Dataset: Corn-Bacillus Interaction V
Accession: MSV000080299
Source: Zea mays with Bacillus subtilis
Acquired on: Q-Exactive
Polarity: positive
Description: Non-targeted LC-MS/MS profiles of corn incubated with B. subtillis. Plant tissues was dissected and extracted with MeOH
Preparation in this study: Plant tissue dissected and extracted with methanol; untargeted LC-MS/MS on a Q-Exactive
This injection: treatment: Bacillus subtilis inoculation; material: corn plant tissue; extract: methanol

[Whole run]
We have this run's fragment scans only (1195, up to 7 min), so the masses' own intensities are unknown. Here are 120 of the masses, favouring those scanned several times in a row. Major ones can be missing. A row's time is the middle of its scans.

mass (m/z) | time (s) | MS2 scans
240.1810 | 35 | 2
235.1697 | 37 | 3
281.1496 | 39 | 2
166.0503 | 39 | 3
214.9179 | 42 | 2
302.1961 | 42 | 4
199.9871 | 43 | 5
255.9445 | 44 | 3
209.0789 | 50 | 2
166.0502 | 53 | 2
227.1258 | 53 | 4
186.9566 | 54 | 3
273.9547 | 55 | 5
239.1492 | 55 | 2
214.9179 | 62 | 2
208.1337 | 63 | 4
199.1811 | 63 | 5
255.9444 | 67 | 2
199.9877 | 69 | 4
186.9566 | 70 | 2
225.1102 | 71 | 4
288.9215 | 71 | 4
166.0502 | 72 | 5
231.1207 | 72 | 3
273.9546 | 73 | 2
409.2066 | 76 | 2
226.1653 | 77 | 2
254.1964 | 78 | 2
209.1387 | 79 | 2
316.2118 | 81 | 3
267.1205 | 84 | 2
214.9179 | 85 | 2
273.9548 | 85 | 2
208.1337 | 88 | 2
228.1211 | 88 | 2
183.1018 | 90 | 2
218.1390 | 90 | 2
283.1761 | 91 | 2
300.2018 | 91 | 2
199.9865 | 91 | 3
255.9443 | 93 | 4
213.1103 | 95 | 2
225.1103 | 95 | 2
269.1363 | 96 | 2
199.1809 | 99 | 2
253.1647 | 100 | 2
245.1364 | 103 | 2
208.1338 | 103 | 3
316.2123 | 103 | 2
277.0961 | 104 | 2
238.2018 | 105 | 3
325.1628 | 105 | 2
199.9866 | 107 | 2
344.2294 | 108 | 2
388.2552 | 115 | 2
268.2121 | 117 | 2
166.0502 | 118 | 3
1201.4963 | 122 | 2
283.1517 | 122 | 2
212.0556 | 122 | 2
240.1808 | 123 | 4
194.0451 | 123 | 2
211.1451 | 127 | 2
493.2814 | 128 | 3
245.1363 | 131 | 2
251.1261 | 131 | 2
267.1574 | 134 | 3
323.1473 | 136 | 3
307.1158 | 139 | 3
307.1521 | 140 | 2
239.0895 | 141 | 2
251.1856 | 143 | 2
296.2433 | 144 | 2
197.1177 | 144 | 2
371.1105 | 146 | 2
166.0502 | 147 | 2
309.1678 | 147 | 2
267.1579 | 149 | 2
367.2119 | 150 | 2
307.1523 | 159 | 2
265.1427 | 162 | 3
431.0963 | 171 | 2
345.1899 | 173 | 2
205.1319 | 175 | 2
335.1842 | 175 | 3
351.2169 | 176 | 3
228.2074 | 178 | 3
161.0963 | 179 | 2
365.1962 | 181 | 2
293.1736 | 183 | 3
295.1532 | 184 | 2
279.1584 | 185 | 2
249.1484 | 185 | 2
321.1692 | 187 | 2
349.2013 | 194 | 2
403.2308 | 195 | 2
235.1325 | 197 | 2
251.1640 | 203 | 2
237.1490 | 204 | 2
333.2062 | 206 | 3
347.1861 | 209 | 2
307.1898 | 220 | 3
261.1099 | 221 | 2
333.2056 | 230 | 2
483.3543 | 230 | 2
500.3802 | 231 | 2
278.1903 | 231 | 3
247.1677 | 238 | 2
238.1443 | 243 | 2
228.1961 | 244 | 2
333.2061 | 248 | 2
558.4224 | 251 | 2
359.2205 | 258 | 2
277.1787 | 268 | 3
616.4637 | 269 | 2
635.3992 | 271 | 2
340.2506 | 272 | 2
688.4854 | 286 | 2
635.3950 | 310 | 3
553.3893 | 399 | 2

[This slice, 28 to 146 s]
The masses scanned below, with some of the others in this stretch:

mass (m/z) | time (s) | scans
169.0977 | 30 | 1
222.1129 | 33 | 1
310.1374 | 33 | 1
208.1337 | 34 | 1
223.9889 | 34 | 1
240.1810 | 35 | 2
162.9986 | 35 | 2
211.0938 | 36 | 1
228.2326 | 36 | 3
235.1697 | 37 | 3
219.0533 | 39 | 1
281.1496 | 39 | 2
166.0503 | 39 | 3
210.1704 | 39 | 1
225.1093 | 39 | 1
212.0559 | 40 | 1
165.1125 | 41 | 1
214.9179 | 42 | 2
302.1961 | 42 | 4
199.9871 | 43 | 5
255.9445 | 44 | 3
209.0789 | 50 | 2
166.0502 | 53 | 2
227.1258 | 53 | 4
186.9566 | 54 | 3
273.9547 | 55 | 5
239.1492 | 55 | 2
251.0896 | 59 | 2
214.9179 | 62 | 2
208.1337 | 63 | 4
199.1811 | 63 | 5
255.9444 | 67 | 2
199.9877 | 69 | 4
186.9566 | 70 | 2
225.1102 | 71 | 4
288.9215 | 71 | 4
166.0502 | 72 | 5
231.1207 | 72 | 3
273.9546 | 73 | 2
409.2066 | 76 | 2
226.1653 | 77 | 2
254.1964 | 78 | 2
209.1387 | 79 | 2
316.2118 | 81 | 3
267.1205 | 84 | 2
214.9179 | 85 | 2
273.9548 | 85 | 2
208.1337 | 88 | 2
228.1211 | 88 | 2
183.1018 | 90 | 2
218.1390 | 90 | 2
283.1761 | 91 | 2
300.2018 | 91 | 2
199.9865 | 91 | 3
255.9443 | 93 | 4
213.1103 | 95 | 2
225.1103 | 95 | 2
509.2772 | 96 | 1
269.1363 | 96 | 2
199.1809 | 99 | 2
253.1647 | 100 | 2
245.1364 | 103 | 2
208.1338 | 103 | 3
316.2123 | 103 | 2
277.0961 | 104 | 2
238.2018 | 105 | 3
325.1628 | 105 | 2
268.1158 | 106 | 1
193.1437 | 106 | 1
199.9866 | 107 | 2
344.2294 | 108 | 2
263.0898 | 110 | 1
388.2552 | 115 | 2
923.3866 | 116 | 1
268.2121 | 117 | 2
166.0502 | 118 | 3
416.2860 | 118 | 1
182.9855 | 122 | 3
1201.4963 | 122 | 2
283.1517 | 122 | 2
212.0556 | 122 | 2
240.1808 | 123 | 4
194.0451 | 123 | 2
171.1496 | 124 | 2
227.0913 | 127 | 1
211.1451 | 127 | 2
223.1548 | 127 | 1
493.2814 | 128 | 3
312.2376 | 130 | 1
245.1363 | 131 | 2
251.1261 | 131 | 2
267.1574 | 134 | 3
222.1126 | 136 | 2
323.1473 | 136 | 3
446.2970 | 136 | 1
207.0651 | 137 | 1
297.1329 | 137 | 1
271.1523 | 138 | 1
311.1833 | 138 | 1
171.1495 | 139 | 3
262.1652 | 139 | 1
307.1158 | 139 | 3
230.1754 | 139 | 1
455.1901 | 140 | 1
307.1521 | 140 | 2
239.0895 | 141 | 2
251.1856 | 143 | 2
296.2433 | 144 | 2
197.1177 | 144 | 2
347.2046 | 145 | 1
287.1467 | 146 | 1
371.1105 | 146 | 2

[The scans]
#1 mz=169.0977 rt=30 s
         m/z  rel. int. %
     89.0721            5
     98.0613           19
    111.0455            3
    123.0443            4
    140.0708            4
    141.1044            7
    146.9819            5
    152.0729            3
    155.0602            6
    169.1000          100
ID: Small ions: 140.0708 C7H10NO2+, 123.0443 C7H7O2+.

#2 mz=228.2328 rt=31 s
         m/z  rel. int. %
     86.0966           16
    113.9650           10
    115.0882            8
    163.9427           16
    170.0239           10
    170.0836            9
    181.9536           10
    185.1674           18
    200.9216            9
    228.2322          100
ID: Ion formula probably C14H30NO+. A better scan would help confirm this.

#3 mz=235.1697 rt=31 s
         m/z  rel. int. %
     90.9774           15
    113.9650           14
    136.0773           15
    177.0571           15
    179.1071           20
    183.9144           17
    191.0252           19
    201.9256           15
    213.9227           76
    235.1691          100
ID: Ion formula probably C15H23O2+. A better scan would help confirm this. Much of the strong signal is not assigned to this ion.

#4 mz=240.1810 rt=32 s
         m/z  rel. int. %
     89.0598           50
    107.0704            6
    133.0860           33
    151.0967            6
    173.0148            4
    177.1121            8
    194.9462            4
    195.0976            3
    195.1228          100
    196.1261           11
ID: [M+NH4]+ of C10H22O5, probably 3,6,9,12-Tetraoxatetradecan-1-ol, CCOCCOCCOCCOCCO. Estimated probability 0.73. Likely class: Organooxygen compounds.
Ranked candidates for C10H22O5 [M+NH4]+: 3,6,9,12-Tetraoxatetradecan-1-ol, CCOCCOCCOCCOCCO: 0.73; other: 0.27
Annotated peaks: 89.0598: C4H9O2+; 107.0704: C4H11O3+ from *OCCOCCO; 151.0967: C6H15O4+ from *OCCOCCOCCO; 177.1121: C8H17O4+; 195.1228: C8H19O5+

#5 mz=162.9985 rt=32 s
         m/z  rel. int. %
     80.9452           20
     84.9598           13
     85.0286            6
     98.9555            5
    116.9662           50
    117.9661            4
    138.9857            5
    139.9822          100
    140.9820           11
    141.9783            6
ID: Reads as inorganic or metal-containing ion. Estimated probability 0.80.

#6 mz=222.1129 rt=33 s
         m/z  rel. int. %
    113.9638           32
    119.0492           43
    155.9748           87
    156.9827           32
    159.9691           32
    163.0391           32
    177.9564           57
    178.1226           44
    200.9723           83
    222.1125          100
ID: Ion formula C12H16NO3+; adduct and structure open. Much of the strong signal is not assigned to this ion.

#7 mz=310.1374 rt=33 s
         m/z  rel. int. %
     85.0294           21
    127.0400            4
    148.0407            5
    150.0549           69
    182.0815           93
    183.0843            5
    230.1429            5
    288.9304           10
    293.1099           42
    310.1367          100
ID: Formula candidates: C12H21N3NaO5+ 0.24. Neutral losses: NH3 to 293.1099.

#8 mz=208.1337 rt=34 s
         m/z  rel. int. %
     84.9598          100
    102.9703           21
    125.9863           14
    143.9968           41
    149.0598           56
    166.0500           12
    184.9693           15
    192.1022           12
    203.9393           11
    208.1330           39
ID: Ion formula probably C12H18NO2+. Much of the strong signal is not assigned to this ion.

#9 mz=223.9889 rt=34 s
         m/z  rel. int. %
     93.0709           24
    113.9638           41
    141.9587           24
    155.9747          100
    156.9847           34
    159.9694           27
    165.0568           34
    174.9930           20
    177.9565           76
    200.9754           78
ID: Reads as inorganic or metal-containing ion. Estimated probability 0.80.

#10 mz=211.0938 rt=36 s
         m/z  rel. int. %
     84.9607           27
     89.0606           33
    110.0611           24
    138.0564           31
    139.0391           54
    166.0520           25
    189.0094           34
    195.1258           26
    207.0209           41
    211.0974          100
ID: Small ions: 139.0391 C7H7O3+.

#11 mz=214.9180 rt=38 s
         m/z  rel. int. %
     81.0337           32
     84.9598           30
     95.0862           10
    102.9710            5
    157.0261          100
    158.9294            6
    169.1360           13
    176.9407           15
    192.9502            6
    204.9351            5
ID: Reads as inorganic or metal-containing ion. Estimated probability 0.80.

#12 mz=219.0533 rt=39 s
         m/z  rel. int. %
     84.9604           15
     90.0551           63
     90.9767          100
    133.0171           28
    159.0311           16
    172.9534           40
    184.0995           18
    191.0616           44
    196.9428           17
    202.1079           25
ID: Neutral losses: C2H4O2 to 159.0311. Small ions: 90.0551 C3H8NO2+.

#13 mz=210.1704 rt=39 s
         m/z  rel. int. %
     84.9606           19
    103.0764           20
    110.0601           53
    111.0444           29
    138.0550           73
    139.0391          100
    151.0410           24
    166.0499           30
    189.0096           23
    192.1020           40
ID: Unknown.

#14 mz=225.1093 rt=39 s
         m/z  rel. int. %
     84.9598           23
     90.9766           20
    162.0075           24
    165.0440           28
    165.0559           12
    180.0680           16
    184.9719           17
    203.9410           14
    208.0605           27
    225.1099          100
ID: Unknown.

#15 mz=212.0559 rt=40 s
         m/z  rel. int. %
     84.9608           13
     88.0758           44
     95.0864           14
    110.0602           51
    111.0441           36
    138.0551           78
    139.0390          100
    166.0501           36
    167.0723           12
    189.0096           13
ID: [M+H]+ of C9H9NO5, probably DIMBOA, COc1ccc2c(c1)OC(O)C(=O)N2O. Estimated probability 0.71.
Ranked candidates for C9H9NO5 [M+H]+: DIMBOA, COc1ccc2c(c1)OC(O)C(=O)N2O: 0.71; 2,5-dihydroxy-7-methoxy-4H-1,4-benzoxazin-3-one, COc1cc(O)c2c(c1)OC(O)C(=O)N2: 0.03; other: 0.26
Annotated peaks: 110.0602: C6H8NO+; 111.0441: C6H7O2+; 138.0551: C7H8NO2+; 139.0390: C7H7O3+; 166.0501: C8H8NO3+

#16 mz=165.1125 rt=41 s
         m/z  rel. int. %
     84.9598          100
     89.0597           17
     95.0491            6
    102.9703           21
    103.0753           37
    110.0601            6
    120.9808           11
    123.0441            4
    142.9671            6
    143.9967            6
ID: Ion formula C7H17O4+; adduct and structure open. Much of the strong signal is not assigned to this ion.

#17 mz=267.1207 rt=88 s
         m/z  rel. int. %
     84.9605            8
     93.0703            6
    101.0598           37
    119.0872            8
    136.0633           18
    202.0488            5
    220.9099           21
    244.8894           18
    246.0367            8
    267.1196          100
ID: Small ions: 101.0598 C5H9O2+, 93.0703 C7H9+.

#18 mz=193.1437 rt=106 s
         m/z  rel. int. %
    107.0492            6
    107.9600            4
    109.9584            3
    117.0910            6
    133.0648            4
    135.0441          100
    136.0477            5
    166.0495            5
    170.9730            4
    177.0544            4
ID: Likely formula C9H20O4 ([M+H]+, ion C9H21O4+). Much of the strong signal is not assigned to this ion.

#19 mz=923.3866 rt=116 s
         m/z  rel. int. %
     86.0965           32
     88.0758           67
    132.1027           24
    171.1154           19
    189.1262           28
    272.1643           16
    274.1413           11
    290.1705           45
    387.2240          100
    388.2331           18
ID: Small ions: 132.1027 C6H14NO2+, 88.0758 C4H10NO+, 86.0965 C5H12N+. Often a marker: 86.0965 (leucine or isoleucine immonium); isomers are possible.

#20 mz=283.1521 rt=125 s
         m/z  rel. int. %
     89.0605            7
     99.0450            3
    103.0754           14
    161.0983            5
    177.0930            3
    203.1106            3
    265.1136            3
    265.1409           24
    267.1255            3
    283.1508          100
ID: Ion formula probably C13H24NaO5+. This spectrum alone may not be enough to confirm it. Estimated probability 0.56.
Annotated peaks: 89.0605: C4H9O2+; 99.0450: C5H7O2+; 103.0754: C5H11O2+; 265.1409: C13H22NaO4+; 283.1508: C13H24NaO5+ (precursor)

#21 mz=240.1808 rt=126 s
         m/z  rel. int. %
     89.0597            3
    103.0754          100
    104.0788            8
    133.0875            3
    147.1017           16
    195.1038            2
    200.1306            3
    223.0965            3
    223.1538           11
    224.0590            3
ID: [M+NH4]+ of C10H22O5, probably Tetraglyme, COCCOCCOCCOCCOC. Estimated probability 0.87. Likely class: Organooxygen compounds.
Ranked candidates for C10H22O5 [M+NH4]+: Tetraglyme, COCCOCCOCCOCCOC: 0.87; other: 0.13
Annotated peaks: 103.0754: C5H11O2+ from *CCOCCOC; 147.1017: C7H15O3+ from *CCOCCOCCOC; 223.1538: C10H23O5+

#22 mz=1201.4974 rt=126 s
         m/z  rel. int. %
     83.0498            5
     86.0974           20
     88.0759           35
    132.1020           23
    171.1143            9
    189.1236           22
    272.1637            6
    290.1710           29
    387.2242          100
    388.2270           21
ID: Small ions: 132.1020 C6H14NO2+, 88.0759 C4H10NO+, 83.0498 C5H7O+.

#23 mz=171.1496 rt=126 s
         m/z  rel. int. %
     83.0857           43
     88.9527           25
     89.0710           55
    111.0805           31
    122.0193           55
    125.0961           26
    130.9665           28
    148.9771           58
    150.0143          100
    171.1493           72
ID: Ion formula probably C9H19N2O+. This spectrum alone may not be enough to confirm it. Much of the strong signal is not assigned to this ion.

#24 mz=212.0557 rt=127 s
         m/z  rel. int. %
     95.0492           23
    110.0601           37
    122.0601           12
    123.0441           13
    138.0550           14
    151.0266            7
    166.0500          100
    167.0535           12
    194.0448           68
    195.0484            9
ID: [M+H]+ of C9H9NO5, probably DIMBOA, COc1ccc2c(c1)OC(O)C(=O)N2O. Estimated probability 0.79. Likely class: Benzoxazines.
Ranked candidates for C9H9NO5 [M+H]+: DIMBOA, COc1ccc2c(c1)OC(O)C(=O)N2O: 0.79; other: 0.21
Annotated peaks: 95.0492: C6H7O+; 110.0601: C6H8NO+; 122.0601: C7H8NO+; 123.0441: C7H7O2+; 138.0550: C7H8NO2+; 166.0500: C8H8NO3+; 194.0448: C9H8NO4+

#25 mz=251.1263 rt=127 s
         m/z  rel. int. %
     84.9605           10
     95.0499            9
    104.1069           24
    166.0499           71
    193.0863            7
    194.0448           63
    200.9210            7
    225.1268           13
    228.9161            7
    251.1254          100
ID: Small ions: 104.1069 C5H14NO+, 95.0499 C6H7O+. Often a marker: 104.1069 (choline); isomers are possible.

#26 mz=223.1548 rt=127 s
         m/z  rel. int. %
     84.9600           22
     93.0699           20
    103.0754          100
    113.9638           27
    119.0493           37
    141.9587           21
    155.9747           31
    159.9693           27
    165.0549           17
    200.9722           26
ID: Elutes with scan 21, and together they fit one molecule, C10H22O5, as [M+NH4]+ there and [M+H]+ here. Tentatively Tetraglyme, COCCOCCOCCOCCOC or a related isomer (C10H22O5, [M+H]+). Much of the strong signal is not assigned to this ion.

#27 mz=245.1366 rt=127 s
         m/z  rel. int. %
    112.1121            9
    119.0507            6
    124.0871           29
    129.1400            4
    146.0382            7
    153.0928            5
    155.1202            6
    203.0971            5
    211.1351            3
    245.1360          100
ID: Ion formula probably C10H22NaO5+. A better scan would help confirm this.

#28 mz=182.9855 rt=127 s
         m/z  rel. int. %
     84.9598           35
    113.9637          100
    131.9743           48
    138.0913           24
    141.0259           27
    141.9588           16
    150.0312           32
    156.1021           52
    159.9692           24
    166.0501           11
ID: Reads as inorganic or metal-containing ion. Estimated probability 0.80.

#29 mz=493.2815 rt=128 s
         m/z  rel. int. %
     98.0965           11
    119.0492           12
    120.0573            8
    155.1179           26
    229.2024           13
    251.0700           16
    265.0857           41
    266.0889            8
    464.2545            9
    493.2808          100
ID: Tentatively O=C1C2c3cc(ccc3OC2c2ccc(O)cc2)C2CC(O)=NCCCN1CCCCNCCCN2 or a related isomer (C28H36N4O4, [M+H]+). Estimated probability 0.52. Likely class: 2-arylbenzofuran flavonoids.
Ranked candidates for C28H36N4O4 [M+H]+: O=C1C2c3cc(ccc3OC2c2ccc(O)cc2)C2CC(O)=NCCCN1CCCCNCCCN2: 0.35; O=C1CC2NCCCNCCCCN(CCCN1)C(=O)C=Cc1ccc(O)c(c1)Oc1ccc2cc1: 0.12; O=C1CC2NCCCNCCCCN(CCCN1)C(=O)C1c3c(cccc32)OC1c1ccc(O)cc1: 0.11; O=C1CC2NCCCCNCCCN(CCCN1)C(=O)C1c3cc2ccc3OC1c1ccc(O)cc1: 0.06; other: 0.36
Annotated peaks: 98.0965: C6H12N+; 119.0492: C8H7O+; 120.0573: C8H8O+•; 155.1179: C8H15N2O+; 229.2024: C11H25N4O+; 251.0700: C16H11O3+; 265.0857: C17H13O3+; 464.2545: C27H34N3O4+; 493.2808: C28H37N4O4+ (precursor)

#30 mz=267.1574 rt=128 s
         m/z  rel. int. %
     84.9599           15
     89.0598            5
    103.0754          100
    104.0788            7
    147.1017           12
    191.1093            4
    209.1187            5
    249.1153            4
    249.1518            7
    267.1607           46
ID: Ion formula probably C13H24NaO4+. This spectrum alone may not be enough to confirm it. Estimated probability 0.53.
Ranked candidates for C13H24O4 [M+Na]+: Brassylic acid, O=C(O)CCCCCCCCCCCC(=O)O: 0.16; other: 0.84
Annotated peaks: 89.0598: C4H9O2+; 103.0754: C5H11O2+; 147.1017: C7H15O3+

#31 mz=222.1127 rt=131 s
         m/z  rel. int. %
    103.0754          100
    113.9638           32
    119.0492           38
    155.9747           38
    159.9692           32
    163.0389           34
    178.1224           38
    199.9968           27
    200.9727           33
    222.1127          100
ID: Ion formula probably C12H16NO3+.

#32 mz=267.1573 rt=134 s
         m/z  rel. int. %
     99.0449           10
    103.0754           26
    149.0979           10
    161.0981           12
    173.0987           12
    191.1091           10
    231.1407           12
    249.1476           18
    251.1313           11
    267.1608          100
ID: Small ions: 103.0754 C5H11O2+.

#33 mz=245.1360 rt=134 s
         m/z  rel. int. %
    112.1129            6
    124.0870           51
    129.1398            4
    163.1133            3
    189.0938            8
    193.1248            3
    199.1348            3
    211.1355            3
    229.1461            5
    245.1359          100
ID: Ion formula probably C10H22NaO5+. A better scan would help confirm this.

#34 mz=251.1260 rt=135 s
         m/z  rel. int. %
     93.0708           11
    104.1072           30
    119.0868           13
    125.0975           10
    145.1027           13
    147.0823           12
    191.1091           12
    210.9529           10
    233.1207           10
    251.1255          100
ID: Ion formula probably C12H20NaO4+. This ion alone may not settle the call.

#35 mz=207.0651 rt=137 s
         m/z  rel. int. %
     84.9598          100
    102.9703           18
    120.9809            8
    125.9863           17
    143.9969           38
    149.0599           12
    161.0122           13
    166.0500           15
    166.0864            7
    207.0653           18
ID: Reads as calcium adduct ion (CaC5H15N2O4+). Estimated probability 0.87.

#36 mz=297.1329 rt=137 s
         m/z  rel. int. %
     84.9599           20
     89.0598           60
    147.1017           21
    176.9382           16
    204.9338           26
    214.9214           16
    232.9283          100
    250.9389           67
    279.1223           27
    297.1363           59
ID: Reads as inorganic or metal-containing ion. A better scan would help confirm this. Estimated probability 0.72.

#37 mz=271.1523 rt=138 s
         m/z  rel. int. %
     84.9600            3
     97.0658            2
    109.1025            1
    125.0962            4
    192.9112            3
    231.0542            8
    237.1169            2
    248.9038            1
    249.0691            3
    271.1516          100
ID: Reads as inorganic or metal-containing ion. A better scan would help confirm this. Estimated probability 0.78.

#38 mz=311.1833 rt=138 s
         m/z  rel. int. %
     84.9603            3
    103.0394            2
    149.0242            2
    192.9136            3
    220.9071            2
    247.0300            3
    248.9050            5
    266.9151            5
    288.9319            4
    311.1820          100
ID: Small ions: 103.0394 C4H7O3+.

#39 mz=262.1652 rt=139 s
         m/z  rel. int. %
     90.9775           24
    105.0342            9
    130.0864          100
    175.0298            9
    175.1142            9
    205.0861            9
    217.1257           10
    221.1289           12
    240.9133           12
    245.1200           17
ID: Ion formula probably C12H24NO5+. Estimated probability 0.51.
Annotated peaks: 105.0342: C7H5O+; 130.0864: C6H12NO2+

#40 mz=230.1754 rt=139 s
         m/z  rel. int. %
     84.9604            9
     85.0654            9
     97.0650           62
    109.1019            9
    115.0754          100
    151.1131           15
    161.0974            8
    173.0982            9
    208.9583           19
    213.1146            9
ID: Likely formula C12H20O3 ([M+NH4]+, ion C12H24NO3+). Estimated probability 0.88.
Annotated peaks: 85.0654: C5H9O+; 97.0650: C6H9O+; 109.1019: C8H13+; 115.0754: C6H11O2+

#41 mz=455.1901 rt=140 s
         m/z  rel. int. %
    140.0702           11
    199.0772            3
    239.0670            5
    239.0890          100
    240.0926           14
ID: [2M+Na]+ of C10H16O5, probably Lactone G (AA-DEG), O=C1CCCCC(=O)OCCOCCO1. This ion alone may not settle the call. Estimated probability 0.79.
Annotated peaks: 239.0890: C10H16NaO5+

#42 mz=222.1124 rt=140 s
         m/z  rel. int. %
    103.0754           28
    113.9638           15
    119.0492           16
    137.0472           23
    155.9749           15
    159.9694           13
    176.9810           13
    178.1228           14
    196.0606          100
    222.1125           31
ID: Ion formula C12H16NO3+; adduct and structure open. A better scan would help confirm this. Much of the strong signal is not assigned to this ion.

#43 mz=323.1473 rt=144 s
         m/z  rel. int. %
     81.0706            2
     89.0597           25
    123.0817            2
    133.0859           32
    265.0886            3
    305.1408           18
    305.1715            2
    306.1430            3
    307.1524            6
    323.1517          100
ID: Small ions: 133.0859 C6H13O3+, 89.0597 C4H9O2+, 81.0706 C6H9+. Often a marker: 133.0859 (polyethylene glycol unit), 89.0597 (polyethylene glycol unit); isomers are possible.

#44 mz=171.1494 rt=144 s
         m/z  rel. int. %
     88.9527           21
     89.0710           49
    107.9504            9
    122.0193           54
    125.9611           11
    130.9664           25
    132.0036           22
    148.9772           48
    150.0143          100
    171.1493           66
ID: Ion formula probably C9H19N2O+. This ion alone may not settle the call. Much of the strong signal is not assigned to this ion.

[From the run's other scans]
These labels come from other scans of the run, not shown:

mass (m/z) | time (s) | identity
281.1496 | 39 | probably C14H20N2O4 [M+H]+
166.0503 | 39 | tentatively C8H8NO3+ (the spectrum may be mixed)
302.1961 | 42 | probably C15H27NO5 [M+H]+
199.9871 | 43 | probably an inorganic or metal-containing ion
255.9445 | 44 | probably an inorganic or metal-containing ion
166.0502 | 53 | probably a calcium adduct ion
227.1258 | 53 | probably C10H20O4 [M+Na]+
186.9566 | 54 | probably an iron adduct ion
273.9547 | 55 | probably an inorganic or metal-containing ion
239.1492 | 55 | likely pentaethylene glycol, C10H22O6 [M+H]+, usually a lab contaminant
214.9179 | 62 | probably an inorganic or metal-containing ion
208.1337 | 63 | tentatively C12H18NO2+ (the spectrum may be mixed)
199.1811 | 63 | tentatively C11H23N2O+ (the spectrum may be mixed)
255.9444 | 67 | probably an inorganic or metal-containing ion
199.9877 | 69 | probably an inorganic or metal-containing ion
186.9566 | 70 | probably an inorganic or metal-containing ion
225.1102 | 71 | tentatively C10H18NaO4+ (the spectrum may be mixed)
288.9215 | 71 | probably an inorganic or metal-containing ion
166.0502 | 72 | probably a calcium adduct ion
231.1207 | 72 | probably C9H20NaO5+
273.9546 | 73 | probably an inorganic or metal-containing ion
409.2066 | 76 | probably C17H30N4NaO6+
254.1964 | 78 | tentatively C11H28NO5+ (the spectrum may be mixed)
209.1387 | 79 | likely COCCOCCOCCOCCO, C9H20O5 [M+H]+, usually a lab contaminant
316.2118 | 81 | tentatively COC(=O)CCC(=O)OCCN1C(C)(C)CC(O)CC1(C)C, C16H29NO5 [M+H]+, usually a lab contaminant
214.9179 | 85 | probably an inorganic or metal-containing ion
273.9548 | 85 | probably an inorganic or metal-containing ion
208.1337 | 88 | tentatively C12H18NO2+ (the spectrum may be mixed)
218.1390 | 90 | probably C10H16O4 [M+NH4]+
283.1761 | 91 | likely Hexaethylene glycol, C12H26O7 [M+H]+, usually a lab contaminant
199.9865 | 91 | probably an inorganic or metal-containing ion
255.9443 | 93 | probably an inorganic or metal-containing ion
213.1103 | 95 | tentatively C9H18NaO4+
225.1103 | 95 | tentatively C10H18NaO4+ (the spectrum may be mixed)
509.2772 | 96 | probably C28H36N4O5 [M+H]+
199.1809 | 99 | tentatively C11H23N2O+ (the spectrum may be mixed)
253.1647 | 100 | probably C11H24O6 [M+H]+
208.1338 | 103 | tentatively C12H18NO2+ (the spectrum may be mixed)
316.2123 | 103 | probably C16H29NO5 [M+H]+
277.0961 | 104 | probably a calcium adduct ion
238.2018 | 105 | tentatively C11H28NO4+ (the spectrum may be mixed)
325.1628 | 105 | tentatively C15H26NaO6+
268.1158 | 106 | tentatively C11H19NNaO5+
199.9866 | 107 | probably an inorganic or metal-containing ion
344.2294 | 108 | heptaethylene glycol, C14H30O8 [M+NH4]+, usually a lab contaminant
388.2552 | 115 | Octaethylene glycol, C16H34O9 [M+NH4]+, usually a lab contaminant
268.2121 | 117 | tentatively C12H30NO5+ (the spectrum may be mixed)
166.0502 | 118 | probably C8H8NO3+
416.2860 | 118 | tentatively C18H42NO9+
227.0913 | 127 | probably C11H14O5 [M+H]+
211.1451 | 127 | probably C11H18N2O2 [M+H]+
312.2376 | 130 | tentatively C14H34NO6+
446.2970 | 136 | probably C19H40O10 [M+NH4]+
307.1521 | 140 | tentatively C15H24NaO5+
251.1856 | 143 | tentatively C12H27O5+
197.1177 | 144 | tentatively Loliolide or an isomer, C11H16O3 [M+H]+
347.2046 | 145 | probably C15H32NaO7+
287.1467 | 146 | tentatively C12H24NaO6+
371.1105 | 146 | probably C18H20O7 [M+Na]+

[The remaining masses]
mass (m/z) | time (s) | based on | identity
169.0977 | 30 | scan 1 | unassigned
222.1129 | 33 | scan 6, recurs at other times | probably C12H16NO3+ (the spectrum may be mixed) (perhaps background, or a peak's tail)
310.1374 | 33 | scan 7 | unassigned
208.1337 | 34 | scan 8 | tentatively C12H18NO2+ (the spectrum may be mixed)
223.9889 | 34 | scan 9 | probably an inorganic or metal-containing ion
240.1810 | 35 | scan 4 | likely 3,6,9,12-Tetraoxatetradecan-1-ol, C10H22O5 [M+NH4]+, usually a lab contaminant
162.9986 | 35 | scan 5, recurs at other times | probably an inorganic or metal-containing ion (perhaps background, or a peak's tail)
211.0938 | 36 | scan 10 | unassigned
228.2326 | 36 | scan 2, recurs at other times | tentatively C14H30NO+ (perhaps background, or a peak's tail)
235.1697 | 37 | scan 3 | tentatively C15H23O2+ (the spectrum may be mixed)
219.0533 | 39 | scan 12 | unassigned
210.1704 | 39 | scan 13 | unassigned
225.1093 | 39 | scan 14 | unassigned
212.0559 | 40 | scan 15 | likely DIMBOA, C9H9NO5 [M+H]+
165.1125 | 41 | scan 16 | probably C7H17O4+ (the spectrum may be mixed)
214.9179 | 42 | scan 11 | probably an inorganic or metal-containing ion
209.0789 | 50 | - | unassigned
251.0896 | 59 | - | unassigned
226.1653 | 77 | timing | probably [M+NH4]+ of the molecule that gives 209.1387 (likely COCCOCCOCCOCCO), usually a lab contaminant
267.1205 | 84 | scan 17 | unassigned
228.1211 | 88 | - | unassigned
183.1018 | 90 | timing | probably [M+H-H2O]+ of the molecule that gives 218.1390 (C10H16O4)
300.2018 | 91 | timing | probably [M+NH4]+ of the molecule that gives 283.1761 (likely Hexaethylene glycol), usually a lab contaminant
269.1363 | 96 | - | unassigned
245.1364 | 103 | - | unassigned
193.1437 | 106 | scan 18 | probably C9H20O4 [M+H]+ (the spectrum may be mixed)
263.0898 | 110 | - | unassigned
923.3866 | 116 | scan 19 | unassigned
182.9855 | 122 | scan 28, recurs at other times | probably an inorganic or metal-containing ion (perhaps background, or a peak's tail)
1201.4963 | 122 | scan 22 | unassigned
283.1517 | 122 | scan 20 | tentatively C13H24NaO5+
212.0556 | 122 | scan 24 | likely DIMBOA, C9H9NO5 [M+H]+
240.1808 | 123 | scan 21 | likely Tetraglyme, C10H22O5 [M+NH4]+, usually a lab contaminant
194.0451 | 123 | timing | probably [M+H-H2O]+ of the molecule that gives 212.0556 (likely DIMBOA)
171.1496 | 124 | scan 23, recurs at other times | tentatively C9H19N2O+ (the spectrum may be mixed) (perhaps background, or a peak's tail)
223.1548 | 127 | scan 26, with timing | probably [M+H]+ of the molecule that gives 240.1808 (likely Tetraglyme), usually a lab contaminant
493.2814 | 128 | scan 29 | tentatively O=C1C2c3cc(ccc3OC2c2ccc(O)cc2)C2CC(O)=NCCCN1CCCCNCCCN2 or an isomer, C28H36N4O4 [M+H]+
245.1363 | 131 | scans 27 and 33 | tentatively C10H22NaO5+
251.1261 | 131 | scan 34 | tentatively C12H20NaO4+
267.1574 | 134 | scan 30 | tentatively C13H24NaO4+
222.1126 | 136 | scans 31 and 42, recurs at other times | tentatively C12H16NO3+ (perhaps background, or a peak's tail)
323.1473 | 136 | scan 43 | unassigned
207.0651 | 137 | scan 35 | probably a calcium adduct ion
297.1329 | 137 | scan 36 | probably an inorganic or metal-containing ion
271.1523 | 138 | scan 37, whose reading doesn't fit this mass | unassigned
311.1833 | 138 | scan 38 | unassigned
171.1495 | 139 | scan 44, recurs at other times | tentatively C9H19N2O+ (the spectrum may be mixed) (perhaps background, or a peak's tail)
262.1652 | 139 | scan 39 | tentatively C12H24NO5+
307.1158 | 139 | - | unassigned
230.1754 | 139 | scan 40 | probably C12H20O3 [M+NH4]+
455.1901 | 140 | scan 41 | likely Lactone G (AA-DEG), C10H16O5 [2M+Na]+, usually a lab contaminant
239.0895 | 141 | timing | probably [M+Na]+ of the molecule that gives 455.1901 (likely Lactone G (AA-DEG)), usually a lab contaminant
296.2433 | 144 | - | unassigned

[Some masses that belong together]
- At 79 s, 2 masses probably come from one molecule, likely COCCOCCOCCOCCO (C9H20O5), usually a lab contaminant: 209.1387 [M+H]+ and 226.1653 [M+NH4]+.
- At 90 s, 2 masses probably come from one molecule, C10H16O4: 218.1390 [M+NH4]+ and 183.1018 [M+H-H2O]+.
- At 91 s, 2 masses probably come from one molecule, likely Hexaethylene glycol (C12H26O7), usually a lab contaminant: 283.1761 [M+H]+ and 300.2018 [M+NH4]+.
- At 122 s, 2 masses probably come from one molecule, likely DIMBOA (C9H9NO5): 212.0556 [M+H]+ and 194.0451 [M+H-H2O]+.
- At 123 s, 2 masses probably come from one molecule, likely Tetraglyme (C10H22O5), usually a lab contaminant: 240.1808 [M+NH4]+ and 223.1548 [M+H]+.
- At 140 s, 2 masses probably come from one molecule, likely Lactone G (AA-DEG) (C10H16O5), usually a lab contaminant: 455.1901 [2M+Na]+ and 239.0895 [M+Na]+.